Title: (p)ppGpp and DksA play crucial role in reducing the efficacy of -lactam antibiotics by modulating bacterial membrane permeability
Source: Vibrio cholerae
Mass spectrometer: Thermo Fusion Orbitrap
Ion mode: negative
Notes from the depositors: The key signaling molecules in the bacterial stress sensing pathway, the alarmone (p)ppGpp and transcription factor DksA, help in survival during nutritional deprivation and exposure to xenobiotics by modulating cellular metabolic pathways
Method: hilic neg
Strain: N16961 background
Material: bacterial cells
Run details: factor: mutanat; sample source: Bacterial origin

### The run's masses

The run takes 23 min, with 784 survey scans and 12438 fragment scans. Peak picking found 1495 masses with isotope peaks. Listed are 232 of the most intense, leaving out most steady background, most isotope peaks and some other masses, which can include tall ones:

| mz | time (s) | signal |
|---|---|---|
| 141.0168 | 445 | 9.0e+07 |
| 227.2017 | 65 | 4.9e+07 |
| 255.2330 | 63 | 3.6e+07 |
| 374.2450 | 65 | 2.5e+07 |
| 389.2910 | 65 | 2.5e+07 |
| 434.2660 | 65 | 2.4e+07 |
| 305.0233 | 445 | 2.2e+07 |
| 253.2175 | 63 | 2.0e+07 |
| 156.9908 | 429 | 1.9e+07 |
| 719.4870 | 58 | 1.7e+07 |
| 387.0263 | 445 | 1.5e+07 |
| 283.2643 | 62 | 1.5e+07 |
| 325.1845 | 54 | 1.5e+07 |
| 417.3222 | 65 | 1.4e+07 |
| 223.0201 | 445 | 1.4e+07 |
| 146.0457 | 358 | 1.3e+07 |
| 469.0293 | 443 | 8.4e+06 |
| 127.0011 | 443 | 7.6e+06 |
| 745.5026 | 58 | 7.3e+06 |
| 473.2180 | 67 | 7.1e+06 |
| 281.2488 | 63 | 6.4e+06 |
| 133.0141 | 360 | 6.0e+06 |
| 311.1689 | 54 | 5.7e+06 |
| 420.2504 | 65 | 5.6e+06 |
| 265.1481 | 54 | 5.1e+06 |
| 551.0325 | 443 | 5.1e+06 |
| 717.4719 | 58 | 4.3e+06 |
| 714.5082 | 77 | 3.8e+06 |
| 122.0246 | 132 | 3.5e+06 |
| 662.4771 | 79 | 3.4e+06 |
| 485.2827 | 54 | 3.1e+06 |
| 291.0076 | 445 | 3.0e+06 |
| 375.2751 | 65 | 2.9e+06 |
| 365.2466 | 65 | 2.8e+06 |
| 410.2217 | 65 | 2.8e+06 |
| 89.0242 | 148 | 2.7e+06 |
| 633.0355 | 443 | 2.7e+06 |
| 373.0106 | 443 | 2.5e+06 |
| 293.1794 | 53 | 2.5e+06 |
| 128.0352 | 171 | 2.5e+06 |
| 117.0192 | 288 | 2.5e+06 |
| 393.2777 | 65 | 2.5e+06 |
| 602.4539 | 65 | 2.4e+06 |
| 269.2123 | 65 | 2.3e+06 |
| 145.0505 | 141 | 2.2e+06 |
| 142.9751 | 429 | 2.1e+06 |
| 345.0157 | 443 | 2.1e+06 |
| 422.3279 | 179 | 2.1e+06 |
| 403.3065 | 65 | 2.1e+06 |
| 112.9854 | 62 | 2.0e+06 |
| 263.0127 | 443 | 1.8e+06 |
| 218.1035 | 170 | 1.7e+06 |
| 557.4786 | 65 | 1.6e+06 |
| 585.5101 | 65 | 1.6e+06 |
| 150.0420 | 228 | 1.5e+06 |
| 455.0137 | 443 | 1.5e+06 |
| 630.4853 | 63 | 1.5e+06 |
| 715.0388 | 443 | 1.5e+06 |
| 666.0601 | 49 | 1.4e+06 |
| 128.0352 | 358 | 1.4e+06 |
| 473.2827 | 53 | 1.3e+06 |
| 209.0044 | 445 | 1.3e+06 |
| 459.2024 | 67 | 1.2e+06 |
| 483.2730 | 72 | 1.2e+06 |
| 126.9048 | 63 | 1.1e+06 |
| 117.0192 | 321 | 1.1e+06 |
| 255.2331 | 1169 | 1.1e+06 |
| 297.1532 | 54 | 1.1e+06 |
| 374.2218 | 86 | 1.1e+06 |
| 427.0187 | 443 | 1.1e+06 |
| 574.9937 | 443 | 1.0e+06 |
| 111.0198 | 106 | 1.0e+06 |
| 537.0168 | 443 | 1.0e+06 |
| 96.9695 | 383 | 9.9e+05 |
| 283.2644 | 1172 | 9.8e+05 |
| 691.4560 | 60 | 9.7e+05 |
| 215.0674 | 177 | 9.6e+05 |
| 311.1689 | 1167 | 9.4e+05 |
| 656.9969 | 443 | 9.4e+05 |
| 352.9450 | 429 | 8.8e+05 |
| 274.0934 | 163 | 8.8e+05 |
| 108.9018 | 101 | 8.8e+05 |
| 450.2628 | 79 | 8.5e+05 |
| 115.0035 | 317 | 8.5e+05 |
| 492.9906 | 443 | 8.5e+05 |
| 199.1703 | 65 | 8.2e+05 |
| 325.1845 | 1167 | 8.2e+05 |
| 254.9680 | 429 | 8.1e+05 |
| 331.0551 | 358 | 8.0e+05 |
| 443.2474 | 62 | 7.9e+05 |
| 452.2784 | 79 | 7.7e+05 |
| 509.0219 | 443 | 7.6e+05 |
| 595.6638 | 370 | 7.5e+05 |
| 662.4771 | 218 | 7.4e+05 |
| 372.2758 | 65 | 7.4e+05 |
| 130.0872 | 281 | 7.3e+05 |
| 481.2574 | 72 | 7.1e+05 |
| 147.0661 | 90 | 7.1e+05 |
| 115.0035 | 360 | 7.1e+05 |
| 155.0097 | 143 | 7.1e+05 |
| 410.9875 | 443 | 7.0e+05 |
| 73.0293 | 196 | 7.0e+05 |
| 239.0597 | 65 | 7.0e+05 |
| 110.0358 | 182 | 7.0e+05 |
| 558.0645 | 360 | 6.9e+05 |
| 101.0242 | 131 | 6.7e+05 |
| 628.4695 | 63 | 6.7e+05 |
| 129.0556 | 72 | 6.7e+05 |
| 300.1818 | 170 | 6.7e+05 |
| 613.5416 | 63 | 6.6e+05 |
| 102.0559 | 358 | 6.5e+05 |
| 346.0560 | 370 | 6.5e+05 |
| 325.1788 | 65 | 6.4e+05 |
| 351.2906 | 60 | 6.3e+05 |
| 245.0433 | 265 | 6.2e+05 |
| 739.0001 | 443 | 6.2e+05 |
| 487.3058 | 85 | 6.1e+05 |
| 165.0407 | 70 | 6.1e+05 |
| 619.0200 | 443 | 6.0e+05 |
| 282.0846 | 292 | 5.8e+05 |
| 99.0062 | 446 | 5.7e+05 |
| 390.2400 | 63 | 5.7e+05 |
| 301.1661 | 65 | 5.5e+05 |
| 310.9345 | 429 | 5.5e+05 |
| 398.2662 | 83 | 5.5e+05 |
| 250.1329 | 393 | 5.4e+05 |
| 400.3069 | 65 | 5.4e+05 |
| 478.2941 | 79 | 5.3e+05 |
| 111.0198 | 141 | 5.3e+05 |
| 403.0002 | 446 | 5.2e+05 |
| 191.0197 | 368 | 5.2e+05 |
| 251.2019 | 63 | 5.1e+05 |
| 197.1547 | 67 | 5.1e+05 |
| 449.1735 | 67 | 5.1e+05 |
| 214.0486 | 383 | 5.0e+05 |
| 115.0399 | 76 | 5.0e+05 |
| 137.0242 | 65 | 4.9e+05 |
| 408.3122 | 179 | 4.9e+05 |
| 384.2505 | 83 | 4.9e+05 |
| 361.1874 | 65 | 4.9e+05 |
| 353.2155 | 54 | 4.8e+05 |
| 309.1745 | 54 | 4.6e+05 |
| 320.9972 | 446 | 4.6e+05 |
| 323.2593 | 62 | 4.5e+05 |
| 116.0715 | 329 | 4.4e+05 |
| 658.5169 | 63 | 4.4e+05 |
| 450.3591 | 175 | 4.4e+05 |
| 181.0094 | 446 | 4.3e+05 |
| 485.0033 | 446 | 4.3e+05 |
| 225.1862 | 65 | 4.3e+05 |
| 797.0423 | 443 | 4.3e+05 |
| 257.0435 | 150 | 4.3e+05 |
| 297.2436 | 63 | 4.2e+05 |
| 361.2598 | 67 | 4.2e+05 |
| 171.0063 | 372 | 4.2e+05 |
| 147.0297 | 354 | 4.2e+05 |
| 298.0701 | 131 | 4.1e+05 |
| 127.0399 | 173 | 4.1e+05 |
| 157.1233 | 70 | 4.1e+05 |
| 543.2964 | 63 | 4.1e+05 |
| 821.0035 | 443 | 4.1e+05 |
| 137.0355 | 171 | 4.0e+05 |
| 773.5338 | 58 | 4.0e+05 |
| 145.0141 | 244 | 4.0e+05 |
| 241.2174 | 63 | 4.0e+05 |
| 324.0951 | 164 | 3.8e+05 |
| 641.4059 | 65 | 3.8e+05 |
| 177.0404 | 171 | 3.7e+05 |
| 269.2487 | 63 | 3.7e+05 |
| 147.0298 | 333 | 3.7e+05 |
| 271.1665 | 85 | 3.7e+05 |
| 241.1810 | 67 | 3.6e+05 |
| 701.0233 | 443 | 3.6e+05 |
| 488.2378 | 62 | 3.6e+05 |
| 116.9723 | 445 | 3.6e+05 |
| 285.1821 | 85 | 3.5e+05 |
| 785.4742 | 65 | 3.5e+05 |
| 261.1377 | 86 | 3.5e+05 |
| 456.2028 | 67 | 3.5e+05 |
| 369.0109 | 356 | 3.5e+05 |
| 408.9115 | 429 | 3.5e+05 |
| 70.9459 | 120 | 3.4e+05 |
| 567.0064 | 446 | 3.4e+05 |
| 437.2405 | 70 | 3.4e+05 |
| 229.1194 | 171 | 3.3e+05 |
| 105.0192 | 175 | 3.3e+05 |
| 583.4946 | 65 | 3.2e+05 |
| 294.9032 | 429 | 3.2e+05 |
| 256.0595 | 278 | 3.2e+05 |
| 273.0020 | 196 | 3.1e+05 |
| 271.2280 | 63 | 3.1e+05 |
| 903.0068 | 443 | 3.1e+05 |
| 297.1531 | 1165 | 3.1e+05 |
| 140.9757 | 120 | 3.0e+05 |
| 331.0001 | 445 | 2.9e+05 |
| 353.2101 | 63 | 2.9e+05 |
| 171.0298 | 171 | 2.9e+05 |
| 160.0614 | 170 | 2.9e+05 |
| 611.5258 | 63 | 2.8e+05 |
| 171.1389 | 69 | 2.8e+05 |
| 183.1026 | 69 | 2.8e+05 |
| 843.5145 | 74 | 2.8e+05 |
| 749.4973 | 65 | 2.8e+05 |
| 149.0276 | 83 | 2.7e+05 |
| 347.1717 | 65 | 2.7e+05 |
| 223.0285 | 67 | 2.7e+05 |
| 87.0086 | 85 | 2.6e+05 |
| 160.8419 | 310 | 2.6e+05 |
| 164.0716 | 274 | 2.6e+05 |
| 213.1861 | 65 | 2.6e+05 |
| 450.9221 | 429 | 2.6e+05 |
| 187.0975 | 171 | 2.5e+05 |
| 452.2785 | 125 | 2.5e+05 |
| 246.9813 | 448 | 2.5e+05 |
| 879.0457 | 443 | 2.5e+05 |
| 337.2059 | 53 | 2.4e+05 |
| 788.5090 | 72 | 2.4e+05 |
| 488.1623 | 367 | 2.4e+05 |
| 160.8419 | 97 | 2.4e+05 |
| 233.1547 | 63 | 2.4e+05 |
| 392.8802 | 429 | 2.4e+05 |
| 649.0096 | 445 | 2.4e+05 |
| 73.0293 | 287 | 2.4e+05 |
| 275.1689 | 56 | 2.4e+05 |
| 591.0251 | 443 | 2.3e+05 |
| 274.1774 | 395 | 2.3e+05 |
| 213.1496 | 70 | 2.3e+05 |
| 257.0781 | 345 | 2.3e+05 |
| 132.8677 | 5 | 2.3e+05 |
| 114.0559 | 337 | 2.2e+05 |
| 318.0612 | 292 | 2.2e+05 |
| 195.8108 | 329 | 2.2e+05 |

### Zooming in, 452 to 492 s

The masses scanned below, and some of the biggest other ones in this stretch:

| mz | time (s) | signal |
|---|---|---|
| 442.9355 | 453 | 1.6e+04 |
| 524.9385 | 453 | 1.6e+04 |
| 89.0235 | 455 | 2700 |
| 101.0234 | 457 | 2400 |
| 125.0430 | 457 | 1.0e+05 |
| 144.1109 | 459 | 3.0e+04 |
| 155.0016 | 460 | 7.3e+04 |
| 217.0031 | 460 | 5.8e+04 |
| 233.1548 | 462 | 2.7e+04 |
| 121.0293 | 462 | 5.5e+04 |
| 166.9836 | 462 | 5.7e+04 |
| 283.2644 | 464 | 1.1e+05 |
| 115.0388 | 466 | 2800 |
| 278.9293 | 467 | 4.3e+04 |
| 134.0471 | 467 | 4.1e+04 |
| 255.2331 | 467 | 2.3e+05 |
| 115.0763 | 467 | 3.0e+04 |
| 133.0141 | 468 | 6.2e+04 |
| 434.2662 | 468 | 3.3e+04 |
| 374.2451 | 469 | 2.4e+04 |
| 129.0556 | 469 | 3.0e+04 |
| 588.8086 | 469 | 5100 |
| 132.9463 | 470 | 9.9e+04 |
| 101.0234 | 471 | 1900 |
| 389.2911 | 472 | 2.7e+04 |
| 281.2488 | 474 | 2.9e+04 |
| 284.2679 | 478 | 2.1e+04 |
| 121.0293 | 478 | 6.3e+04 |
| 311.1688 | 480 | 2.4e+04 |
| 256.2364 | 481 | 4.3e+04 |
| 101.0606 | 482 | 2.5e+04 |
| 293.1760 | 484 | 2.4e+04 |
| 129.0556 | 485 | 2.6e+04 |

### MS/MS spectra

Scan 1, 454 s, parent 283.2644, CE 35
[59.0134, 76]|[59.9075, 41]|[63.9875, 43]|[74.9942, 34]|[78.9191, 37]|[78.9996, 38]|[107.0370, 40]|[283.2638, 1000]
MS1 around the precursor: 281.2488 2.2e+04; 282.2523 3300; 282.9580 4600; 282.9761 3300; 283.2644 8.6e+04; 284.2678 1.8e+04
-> The ion is C18H35O2-.

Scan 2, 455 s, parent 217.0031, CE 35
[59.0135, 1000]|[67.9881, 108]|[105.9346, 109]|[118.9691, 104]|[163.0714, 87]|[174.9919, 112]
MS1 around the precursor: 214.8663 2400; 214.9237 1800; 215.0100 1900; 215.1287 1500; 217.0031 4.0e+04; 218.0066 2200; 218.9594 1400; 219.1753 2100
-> Mass differences fit C2H2O to 174.9919.

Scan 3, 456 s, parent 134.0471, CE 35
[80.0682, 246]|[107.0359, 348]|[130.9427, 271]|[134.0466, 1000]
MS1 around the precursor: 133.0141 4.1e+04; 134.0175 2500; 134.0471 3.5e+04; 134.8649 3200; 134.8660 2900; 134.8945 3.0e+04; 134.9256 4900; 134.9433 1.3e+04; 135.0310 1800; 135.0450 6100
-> The ion is C5H4N5-. This scan alone may not settle the call.

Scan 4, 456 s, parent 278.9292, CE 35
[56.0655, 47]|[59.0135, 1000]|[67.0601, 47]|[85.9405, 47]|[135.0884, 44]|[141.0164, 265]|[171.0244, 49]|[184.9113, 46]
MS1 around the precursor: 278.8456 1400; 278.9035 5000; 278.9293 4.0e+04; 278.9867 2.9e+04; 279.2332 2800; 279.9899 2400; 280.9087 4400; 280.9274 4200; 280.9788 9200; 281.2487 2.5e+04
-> Likely salt cluster ion: C4H6O8ClNaK-. Confidence 0.97.

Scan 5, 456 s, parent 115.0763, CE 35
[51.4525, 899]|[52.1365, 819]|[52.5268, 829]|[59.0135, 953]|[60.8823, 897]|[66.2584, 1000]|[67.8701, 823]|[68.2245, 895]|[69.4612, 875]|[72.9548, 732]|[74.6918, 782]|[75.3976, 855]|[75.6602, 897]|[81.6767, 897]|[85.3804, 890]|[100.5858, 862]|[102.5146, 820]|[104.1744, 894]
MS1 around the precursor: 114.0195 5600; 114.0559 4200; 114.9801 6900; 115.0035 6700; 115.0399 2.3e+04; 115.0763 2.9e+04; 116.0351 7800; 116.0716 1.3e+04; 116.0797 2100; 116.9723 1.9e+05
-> Tentative composition C6H11O2-. This scan alone may not settle the call. Much of the strong signal is not assigned to this ion. The spectrum may be mixed.

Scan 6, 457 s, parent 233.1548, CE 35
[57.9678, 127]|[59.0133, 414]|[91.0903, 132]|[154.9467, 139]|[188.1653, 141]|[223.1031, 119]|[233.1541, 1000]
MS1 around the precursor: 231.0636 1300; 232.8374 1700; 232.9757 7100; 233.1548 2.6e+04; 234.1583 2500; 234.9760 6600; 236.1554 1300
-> Tentative composition C15H21O2-.

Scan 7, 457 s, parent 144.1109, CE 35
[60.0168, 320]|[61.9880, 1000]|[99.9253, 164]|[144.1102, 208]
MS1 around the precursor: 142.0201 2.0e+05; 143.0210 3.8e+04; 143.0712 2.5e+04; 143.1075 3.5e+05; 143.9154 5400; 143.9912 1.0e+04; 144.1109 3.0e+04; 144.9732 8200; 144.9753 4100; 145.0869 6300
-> Tentative composition C8H15O2-. The selected precursor is its M+1 isotope peak.

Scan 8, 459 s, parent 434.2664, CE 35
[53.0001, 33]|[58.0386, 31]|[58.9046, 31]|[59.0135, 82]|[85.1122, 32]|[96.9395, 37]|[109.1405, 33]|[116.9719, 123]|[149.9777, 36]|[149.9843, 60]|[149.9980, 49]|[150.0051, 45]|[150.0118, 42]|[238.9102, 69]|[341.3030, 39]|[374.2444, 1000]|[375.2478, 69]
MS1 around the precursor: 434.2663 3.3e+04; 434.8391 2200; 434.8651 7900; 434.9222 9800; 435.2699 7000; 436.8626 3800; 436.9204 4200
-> Mass differences fit C2H4O2 to 374.2444.

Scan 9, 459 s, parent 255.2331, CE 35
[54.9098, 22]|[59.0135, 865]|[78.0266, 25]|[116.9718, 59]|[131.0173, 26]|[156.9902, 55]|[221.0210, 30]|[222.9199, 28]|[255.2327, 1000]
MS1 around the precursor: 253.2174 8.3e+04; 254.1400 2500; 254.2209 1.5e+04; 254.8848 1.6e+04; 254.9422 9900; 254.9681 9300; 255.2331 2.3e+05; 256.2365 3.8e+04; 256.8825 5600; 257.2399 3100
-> Ion C16H31O2-, likely [M-H]- of C16H32O2; structure open. This scan alone may not settle the call. Confidence 0.79.
Fragment ions: 59.0135: C2H3O2-; 255.2327: C16H31O2- precursor
Ranked candidates for C16H32O2 [M-H]-: Tetradecyl acetate, CCCCCCCCCCCCCCOC(C)=O (0.09); tetradecan-2-yl acetate, CCCCCCCCCCCCC(C)OC(C)=O (0.03); other (0.88)

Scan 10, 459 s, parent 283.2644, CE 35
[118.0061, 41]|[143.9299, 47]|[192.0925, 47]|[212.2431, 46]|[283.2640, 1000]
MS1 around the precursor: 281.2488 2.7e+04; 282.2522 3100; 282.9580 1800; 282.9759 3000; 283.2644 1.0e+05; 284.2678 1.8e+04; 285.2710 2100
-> The ion is C18H35O2-. This scan alone may not settle the call.

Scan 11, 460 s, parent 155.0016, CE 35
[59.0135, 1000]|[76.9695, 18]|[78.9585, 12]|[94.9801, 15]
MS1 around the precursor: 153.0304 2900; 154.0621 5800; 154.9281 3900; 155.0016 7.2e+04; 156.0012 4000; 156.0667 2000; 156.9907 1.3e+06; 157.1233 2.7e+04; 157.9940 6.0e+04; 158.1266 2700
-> Tentative composition C3H7O5S-. This spectrum alone may not be enough to confirm it. Confidence 0.78.
Fragment ions: 59.0135: C2H3O2- (CH4O3S lost)
Ranked candidates for C3H8O5S [M-H]-: LLQ, O=S(=O)(O)CC(O)CO (0.45); 2,2-dihydroxypropane-1-sulfonic acid, CC(O)(O)CS(=O)(=O)O (0.03); other (0.52)

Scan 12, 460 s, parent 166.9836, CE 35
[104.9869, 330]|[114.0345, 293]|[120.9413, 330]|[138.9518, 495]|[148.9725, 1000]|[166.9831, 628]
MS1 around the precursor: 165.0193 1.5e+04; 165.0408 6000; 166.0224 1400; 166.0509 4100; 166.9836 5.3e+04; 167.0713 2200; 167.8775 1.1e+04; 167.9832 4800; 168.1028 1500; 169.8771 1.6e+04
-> Reads as inorganic or metal-containing ion. Confidence 0.65.

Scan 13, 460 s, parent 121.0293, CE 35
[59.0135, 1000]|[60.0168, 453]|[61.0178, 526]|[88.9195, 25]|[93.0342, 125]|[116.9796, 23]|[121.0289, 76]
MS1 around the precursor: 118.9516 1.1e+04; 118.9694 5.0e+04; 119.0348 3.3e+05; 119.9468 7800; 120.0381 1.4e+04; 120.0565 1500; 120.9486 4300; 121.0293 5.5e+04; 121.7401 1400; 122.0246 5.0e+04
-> Ion C7H5O2-, likely [M-H]- of C7H6O2; structure open.

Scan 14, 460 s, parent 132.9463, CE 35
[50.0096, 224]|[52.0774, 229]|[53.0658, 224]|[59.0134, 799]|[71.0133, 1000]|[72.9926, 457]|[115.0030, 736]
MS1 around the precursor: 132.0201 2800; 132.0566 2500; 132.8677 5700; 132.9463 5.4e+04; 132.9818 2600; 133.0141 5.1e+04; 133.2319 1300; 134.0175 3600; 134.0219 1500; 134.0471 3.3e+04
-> No confident match or formula. The spectrum may be mixed.

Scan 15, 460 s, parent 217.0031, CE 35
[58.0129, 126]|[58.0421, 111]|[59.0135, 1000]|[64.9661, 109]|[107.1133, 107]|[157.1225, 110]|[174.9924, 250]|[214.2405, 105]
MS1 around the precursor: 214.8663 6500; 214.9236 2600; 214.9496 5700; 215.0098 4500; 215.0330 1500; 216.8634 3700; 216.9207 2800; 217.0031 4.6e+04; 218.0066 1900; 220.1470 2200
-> Mass differences fit C2H2O to 174.9924. Tentative formulas, best first: C4H11O6P2-, score 0.24.

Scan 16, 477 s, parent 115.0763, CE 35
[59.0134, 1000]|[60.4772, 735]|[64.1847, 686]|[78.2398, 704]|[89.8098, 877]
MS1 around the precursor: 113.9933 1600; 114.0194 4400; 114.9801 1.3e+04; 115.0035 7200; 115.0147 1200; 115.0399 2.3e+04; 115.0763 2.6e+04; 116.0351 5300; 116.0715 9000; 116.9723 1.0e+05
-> The ion is C6H11O2-. This scan alone may not settle the call. Much of the strong signal is not assigned to this ion. The spectrum may be mixed.

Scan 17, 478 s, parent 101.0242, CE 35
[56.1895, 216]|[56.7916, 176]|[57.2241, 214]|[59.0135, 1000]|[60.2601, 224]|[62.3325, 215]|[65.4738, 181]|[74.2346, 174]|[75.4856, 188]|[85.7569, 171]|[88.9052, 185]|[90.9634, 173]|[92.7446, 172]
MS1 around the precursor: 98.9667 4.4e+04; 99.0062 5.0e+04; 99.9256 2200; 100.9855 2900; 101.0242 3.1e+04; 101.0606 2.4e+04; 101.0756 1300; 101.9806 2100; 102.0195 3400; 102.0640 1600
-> The ion is C4H5O3-. This scan alone may not settle the call. Much of the strong signal is not assigned to this ion. The spectrum may be mixed.

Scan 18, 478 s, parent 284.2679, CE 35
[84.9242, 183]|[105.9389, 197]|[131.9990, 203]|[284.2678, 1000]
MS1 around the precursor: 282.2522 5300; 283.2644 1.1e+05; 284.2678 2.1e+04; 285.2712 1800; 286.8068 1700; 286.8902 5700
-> Tentative composition C18H35O2-. The selected precursor is its M+1 isotope peak.

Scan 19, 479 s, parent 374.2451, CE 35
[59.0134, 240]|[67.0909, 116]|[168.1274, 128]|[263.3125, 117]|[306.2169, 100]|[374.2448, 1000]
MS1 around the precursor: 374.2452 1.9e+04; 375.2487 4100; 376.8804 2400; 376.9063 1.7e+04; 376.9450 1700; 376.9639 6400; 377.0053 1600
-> Tentative composition C21H32N3O3-. Another ion of the same compound would help confirm this.

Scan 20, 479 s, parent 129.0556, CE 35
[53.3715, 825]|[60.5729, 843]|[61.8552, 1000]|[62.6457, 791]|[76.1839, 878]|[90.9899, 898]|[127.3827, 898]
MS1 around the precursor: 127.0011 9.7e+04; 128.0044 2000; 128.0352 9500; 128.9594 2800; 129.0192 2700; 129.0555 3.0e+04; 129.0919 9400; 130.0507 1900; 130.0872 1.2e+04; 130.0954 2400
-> Tentative composition C6H9O3-. This scan alone may not settle the call. Much of the strong signal is not assigned to this ion.

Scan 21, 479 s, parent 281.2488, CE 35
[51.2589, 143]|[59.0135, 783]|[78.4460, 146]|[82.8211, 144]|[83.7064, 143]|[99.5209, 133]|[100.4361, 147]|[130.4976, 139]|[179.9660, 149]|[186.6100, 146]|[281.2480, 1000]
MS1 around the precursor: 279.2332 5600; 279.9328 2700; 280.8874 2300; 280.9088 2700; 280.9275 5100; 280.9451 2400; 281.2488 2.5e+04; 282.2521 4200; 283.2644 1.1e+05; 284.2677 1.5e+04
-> Tentative composition C18H33O2-. This scan alone may not settle the call.

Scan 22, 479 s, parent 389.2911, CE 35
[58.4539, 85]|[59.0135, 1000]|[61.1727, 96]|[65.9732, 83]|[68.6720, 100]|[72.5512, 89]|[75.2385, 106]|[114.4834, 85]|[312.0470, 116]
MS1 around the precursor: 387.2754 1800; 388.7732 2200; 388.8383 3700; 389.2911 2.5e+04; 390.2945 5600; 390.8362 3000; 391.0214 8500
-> The ion is C21H41O6-. Confidence 0.98.
Fragment ions: 59.0135: C2H3O2-

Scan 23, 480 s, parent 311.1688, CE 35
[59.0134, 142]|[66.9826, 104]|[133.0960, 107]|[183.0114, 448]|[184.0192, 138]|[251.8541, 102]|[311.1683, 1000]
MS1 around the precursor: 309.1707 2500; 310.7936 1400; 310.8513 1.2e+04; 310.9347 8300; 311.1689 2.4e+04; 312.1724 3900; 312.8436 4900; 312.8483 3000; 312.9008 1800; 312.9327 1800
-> Ion C17H27O3S-, likely [M-H]- of C17H28O3S; structure open. Confidence 0.89. Class: Benzene and substituted derivatives. This scan alone may not settle the call.
Fragment ions: 59.0134: C2H3O2-; 183.0114: C8H7O3S-; 184.0192: C8H8O3S-•; 311.1683: C17H27O3S- precursor
Ranked candidates for C17H28O3S [M-H]-: 4-undecan-3-ylbenzenesulfonic acid, CCCCCCCCC(CC)c1ccc(S(=O)(=O)O)cc1 (0.05); C11-LAS, CCCCCCC(CCCC)c1ccc(S(=O)(=O)O)cc1 (0.05); 4-undecan-4-ylbenzenesulfonic acid, CCCCCCCC(CCC)c1ccc(S(=O)(=O)O)cc1 (in silico) (0.03); 4-undecylbenzenesulfonic acid, CCCCCCCCCCCc1ccc(S(=O)(=O)O)cc1 (0.03); other (0.84)

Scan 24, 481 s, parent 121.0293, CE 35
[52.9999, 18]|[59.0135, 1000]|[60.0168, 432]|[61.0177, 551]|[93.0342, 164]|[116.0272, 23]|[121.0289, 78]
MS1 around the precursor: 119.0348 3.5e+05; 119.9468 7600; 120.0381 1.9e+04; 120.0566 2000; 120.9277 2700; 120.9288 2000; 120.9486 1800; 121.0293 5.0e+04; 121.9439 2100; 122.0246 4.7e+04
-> Ion C7H5O2-, likely [M-H]- of C7H6O2; structure open.

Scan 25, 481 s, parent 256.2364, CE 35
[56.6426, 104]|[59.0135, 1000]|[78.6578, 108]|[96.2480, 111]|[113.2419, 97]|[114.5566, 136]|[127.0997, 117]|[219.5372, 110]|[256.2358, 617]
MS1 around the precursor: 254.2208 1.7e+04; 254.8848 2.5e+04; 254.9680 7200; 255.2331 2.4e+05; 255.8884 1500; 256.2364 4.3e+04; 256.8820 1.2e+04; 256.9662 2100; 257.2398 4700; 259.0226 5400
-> Ion C16H31O2-, likely [M-H]- of C16H32O2; structure open. The selected precursor is its M+1 isotope peak. Confidence 0.74.

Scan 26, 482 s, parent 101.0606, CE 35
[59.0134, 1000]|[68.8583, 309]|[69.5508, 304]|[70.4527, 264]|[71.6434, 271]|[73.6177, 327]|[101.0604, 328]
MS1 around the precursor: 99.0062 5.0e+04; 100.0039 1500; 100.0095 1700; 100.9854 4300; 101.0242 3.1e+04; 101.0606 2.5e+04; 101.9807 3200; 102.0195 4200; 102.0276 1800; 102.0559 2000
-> The ion is C5H9O2-. This scan alone may not settle the call. Much of the strong signal is not assigned to this ion. The spectrum may be mixed.

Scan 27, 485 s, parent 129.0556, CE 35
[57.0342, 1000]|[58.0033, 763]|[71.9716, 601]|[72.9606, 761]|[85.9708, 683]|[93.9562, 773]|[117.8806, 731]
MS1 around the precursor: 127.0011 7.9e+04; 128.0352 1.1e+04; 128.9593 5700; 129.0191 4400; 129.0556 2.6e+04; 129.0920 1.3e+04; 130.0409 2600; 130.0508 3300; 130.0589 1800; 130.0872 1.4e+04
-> Tentative composition C6H9O3-. This scan alone may not settle the call. Much of the strong signal is not assigned to this ion.

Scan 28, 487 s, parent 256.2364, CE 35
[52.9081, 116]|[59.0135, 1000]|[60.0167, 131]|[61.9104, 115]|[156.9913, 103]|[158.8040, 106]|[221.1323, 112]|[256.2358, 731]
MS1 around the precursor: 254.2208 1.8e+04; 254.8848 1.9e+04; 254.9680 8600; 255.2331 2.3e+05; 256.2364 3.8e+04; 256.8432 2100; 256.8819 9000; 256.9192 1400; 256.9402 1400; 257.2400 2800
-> Ion C16H31O2-, likely [M-H]- of C16H32O2; structure open. The selected precursor is its M+1 isotope peak. Confidence 0.74.

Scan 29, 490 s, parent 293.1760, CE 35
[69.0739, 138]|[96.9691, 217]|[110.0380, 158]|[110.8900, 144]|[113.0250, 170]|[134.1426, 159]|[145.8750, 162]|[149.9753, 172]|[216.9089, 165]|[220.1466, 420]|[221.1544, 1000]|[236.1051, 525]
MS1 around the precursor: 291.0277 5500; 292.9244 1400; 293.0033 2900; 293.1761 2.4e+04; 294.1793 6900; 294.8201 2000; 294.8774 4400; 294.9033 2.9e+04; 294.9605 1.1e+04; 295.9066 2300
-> The ion is C17H25O4-. This scan alone may not settle the call. Confidence 0.98.
Fragment ions: 113.0250: C5H5O3-; 220.1466: C14H20O2-•; 221.1544: C14H21O2- (C3H4O2 lost); 236.1051: C13H16O4-•

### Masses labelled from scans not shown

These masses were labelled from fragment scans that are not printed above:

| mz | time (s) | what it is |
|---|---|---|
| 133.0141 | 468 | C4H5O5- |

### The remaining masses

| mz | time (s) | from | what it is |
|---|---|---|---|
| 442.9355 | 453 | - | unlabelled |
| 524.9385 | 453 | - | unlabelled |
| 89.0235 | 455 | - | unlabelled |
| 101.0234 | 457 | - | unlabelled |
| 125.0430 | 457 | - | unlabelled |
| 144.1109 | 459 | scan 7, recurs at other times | perhaps an isotope peak of C8H15O2- (perhaps background, or a peak's tail) |
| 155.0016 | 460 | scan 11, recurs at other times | tentatively C3H7O5S- (perhaps background, or a peak's tail) |
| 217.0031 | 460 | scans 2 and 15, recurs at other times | unlabelled (perhaps background, or a peak's tail) |
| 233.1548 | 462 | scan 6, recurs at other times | tentatively C15H21O2- (perhaps background, or a peak's tail) |
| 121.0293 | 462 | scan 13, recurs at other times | probably C7H6O2 [M-H]- (perhaps background, or a peak's tail) |
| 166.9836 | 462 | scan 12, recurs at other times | probably an inorganic or metal-containing ion (perhaps background, or a peak's tail) |
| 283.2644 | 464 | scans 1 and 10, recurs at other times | probably C18H35O2- (perhaps background, or a peak's tail) |
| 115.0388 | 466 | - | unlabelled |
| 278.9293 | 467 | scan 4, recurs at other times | probably a salt cluster ion (perhaps background, or a peak's tail) |
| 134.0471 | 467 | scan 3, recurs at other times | probably C5H4N5- (perhaps background, or a peak's tail) |
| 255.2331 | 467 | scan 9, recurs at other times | probably C16H32O2 [M-H]- (perhaps background, or a peak's tail) |
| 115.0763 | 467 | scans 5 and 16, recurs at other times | tentatively C6H11O2- (the spectrum may be mixed) (perhaps background, or a peak's tail) |
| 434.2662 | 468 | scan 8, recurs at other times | unlabelled (perhaps background, or a peak's tail) |
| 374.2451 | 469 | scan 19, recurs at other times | tentatively C21H32N3O3- (perhaps background, or a peak's tail) |
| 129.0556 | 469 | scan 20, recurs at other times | tentatively C6H9O3- (the spectrum may be mixed) (perhaps background, or a peak's tail) |
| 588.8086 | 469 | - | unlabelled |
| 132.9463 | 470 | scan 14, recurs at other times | unlabelled (perhaps background, or a peak's tail) |
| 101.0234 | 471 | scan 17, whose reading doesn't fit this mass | unlabelled |
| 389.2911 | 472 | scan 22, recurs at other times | C21H41O6- (perhaps background, or a peak's tail) |
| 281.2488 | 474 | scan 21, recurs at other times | tentatively C18H33O2- (perhaps background, or a peak's tail) |
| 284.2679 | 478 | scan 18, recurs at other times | perhaps an isotope peak of C18H35O2- (perhaps background, or a peak's tail) |
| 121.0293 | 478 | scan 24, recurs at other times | probably C7H6O2 [M-H]- (perhaps background, or a peak's tail) |
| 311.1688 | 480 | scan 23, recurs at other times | probably C17H28O3S [M-H]- (perhaps background, or a peak's tail) |
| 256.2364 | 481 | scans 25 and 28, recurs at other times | perhaps an isotope peak of C16H31O2- (perhaps background, or a peak's tail) |
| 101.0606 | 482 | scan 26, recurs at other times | probably C5H9O2- (the spectrum may be mixed) (perhaps background, or a peak's tail) |
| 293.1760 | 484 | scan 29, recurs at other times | probably C17H25O4- (perhaps background, or a peak's tail) |
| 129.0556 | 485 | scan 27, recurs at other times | tentatively C6H9O3- (the spectrum may be mixed) (perhaps background, or a peak's tail) |